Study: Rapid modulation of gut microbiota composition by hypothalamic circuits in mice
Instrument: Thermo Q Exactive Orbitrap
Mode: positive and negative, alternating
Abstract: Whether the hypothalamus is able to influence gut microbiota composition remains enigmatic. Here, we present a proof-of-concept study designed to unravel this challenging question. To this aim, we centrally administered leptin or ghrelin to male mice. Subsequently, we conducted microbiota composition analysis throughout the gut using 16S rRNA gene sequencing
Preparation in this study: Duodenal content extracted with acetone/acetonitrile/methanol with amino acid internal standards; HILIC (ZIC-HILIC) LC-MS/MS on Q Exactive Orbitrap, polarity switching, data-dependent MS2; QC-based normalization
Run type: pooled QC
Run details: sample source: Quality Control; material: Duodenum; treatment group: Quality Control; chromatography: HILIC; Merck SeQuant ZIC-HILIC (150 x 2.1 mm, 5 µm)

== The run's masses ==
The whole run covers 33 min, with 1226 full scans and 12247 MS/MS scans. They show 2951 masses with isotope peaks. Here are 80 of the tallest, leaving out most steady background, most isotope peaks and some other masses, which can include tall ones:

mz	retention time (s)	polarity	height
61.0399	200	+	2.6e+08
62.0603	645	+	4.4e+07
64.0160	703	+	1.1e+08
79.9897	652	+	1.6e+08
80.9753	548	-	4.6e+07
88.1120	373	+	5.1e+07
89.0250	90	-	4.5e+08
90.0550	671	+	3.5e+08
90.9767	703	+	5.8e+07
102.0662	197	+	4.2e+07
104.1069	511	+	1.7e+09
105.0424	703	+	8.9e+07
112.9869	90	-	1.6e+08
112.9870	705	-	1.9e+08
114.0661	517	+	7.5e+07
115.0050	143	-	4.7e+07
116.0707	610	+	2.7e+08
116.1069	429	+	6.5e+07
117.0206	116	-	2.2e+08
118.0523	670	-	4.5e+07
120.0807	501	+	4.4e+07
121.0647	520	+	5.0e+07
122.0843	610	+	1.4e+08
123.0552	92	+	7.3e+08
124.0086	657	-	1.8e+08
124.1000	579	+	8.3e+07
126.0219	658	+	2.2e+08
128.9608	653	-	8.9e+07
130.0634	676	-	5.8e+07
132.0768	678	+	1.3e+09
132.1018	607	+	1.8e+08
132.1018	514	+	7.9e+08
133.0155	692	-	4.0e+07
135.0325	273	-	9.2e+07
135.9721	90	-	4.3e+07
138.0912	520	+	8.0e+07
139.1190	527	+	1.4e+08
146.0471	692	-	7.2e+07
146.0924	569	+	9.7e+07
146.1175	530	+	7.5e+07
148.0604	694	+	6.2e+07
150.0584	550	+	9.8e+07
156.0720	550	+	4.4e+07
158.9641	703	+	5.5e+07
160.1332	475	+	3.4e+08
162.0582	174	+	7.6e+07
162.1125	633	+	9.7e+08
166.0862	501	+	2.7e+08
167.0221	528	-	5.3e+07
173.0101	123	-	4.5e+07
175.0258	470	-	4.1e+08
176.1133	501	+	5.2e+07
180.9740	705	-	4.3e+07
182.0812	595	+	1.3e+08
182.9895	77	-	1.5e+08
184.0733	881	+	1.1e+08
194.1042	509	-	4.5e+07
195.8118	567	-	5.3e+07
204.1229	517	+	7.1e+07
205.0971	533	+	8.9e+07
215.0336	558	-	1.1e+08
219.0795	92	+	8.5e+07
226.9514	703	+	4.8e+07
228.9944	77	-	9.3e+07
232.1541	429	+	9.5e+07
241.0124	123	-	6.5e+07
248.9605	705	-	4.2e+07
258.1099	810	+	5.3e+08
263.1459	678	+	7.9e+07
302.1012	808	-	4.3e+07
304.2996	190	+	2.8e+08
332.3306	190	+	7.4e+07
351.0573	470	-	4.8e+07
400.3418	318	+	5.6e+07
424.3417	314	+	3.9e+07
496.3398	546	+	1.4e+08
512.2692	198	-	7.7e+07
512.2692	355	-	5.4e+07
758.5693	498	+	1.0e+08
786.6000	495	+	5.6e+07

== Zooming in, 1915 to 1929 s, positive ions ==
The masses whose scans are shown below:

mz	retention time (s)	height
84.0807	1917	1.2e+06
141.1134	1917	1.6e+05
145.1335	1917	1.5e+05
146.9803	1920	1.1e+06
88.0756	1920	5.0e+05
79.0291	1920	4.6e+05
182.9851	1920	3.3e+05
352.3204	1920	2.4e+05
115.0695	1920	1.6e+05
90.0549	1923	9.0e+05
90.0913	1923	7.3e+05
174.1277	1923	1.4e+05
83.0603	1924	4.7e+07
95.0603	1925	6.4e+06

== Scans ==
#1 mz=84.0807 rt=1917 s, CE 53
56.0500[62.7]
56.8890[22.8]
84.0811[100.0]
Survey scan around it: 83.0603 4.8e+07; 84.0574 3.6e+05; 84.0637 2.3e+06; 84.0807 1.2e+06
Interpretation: Ion C5H10N+, likely [M+H]+ of C5H9N; structure open. The spectrum may be mixed.
Possible structures for C5H9N [M+H]+ (probability): Pentanenitrile, CCCCC#N (6%) | 2-Methylbutyronitrile, CCC(C)C#N (6%) | something else (88%)

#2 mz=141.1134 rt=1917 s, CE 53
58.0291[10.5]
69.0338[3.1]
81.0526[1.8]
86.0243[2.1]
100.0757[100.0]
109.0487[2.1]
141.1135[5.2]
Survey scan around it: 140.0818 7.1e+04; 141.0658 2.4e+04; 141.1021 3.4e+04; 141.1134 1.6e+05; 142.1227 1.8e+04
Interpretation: Ion formula probably C6H13N4+.

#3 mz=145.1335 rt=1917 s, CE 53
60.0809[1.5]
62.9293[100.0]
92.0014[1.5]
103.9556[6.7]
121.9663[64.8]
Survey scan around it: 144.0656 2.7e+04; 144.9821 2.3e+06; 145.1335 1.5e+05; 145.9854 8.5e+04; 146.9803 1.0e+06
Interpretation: Ion formula C7H17N2O+; adduct and structure open. This ion alone may not settle the call. Some main peaks are unassigned, so the spectrum may be mixed. The spectrum may be mixed.

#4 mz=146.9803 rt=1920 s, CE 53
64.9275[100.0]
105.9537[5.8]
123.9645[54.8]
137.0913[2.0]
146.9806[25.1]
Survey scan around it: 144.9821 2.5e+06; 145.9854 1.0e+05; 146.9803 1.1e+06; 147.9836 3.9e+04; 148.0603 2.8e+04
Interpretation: Reads as inorganic or metal-containing ion.

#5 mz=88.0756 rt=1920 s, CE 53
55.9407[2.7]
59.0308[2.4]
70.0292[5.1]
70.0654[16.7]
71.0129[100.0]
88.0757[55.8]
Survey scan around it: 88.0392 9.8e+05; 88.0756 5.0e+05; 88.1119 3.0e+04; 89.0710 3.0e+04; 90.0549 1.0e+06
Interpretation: Ion formula C4H10NO+; adduct and structure open. A better scan would help confirm this. Some main peaks are unassigned, so the spectrum may be mixed. The spectrum may be mixed.

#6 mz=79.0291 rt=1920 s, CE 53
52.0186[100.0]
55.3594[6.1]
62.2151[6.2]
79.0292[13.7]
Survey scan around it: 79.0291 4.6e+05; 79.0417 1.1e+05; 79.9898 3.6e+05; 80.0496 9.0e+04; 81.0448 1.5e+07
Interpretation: Ion formula C4H3N2+; adduct and structure open. A better scan would help confirm this.

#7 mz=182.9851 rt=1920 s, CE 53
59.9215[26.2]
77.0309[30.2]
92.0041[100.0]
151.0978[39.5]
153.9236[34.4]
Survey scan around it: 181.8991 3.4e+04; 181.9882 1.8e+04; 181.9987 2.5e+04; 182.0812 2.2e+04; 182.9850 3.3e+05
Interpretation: Reads as inorganic or metal-containing ion. A better scan would help confirm this.

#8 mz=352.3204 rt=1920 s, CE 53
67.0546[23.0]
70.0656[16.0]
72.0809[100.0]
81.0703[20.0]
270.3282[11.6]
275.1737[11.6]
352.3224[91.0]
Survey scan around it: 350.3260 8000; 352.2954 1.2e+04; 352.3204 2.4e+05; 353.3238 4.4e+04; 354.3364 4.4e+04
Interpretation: Fragment formulas: 81.0703 C6H9+, 72.0809 C4H10N+, 67.0546 C5H7+. [M+H]+ of C22H41NO2; a weak lead is 2-(dimethylamino)ethyl (9Z,12Z)-octadeca-9,12-dienoate, CCCCCC=CCC=CCCCCCCCC(=O)OCCN(C)C or something close to it. Class: Fatty Acyls.

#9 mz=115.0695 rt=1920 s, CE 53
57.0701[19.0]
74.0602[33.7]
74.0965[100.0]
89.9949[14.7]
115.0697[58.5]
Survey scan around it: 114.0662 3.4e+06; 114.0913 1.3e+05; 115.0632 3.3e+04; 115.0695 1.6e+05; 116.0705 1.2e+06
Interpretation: Ion formula C4H8N3O+; adduct and structure open. The selected precursor is its M+1 isotope peak.

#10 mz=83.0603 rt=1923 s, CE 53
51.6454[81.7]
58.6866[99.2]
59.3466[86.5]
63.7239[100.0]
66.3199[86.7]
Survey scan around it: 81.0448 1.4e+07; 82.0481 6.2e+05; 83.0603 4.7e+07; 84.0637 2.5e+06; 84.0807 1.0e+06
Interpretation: Ion formula C4H7N2+; adduct and structure open. A better scan would help confirm this. Some main peaks are unassigned, so the spectrum may be mixed.

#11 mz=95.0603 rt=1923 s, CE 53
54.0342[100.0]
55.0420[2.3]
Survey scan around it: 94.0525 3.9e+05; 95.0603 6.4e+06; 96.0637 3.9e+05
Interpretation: Ion formula C5H7N2+; adduct and structure open.

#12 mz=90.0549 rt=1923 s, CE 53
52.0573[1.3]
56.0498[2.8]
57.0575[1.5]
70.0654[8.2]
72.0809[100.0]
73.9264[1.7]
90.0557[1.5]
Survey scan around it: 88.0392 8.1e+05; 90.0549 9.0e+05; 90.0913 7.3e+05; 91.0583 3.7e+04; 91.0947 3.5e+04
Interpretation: Ion formula C3H8NO2+; adduct and structure open. Some main peaks are unassigned, so the spectrum may be mixed.

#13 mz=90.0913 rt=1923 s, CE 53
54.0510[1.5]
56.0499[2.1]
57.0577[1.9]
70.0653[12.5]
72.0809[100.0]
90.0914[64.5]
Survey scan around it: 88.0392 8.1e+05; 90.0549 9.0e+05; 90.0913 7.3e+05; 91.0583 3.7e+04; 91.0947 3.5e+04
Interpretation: [M+H]+ of C4H11NO, probably Dimethylethanolamine, CN(C)CCO. Class: Organonitrogen compounds. The spectrum may be mixed.
Possible structures for C4H11NO [M+H]+ (probability): Dimethylethanolamine, CN(C)CCO (77%) | something else (23%)

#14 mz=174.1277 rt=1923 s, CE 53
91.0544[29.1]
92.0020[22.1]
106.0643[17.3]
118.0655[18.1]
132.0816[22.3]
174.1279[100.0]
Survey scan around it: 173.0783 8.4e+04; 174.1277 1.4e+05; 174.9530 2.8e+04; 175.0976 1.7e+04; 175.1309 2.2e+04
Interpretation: Ion C12H16N+, likely [M+H]+ of C12H15N; structure open.
Possible structures for C12H15N [M+H]+ (probability): 2,2,4-Trimethyl-1,2-dihydroquinoline, CC1=CC(C)(C)Nc2ccccc21 (27%) | CC1(C)C2CC=C(C=CC#N)C1C2 (8%) | something else (65%)

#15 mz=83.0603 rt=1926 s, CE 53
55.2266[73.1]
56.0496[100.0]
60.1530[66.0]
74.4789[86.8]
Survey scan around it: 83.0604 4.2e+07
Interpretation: Ion formula C4H7N2+; adduct and structure open. A better scan would help confirm this. Some main peaks are unassigned, so the spectrum may be mixed.

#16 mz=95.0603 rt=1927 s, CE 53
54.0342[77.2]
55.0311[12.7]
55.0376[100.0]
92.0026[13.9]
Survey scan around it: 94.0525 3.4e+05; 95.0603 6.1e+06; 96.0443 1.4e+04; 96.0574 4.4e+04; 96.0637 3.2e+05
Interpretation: Ion formula C5H7N2+; adduct and structure open. Some main peaks are unassigned, so the spectrum may be mixed.

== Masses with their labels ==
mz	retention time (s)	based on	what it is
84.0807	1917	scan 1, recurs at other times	probably C5H9N [M+H]+ (the spectrum may be mixed) (perhaps background, or a peak's tail)
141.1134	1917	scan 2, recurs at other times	tentatively C6H13N4+ (perhaps background, or a peak's tail)
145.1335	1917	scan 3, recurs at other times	probably C7H17N2O+ (the spectrum may be mixed) (perhaps background, or a peak's tail)
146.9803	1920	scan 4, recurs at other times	probably an inorganic or metal-containing ion (perhaps background, or a peak's tail)
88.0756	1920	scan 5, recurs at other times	probably C4H10NO+ (the spectrum may be mixed) (perhaps background, or a peak's tail)
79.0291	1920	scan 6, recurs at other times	probably C4H3N2+ (perhaps background, or a peak's tail)
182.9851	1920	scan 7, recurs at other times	probably an inorganic or metal-containing ion (perhaps background, or a peak's tail)
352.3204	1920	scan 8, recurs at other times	tentatively 2-(dimethylamino)ethyl (9Z,12Z)-octadeca-9,12-dienoate or an isomer, C22H41NO2 [M+H]+ (perhaps background, or a peak's tail)
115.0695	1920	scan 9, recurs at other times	perhaps an isotope peak of C4H8N3O+ (perhaps background, or a peak's tail)
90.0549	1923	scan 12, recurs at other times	probably C3H8NO2+ (the spectrum may be mixed) (perhaps background, or a peak's tail)
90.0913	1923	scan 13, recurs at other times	likely Dimethylethanolamine, C4H11NO [M+H]+ (the spectrum may be mixed) (perhaps background, or a peak's tail)
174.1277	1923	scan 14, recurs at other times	probably C12H15N [M+H]+ (perhaps background, or a peak's tail)
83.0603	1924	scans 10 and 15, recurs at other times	probably C4H7N2+ (the spectrum may be mixed) (perhaps background, or a peak's tail)
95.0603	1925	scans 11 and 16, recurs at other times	C5H7N2+ (perhaps background, or a peak's tail)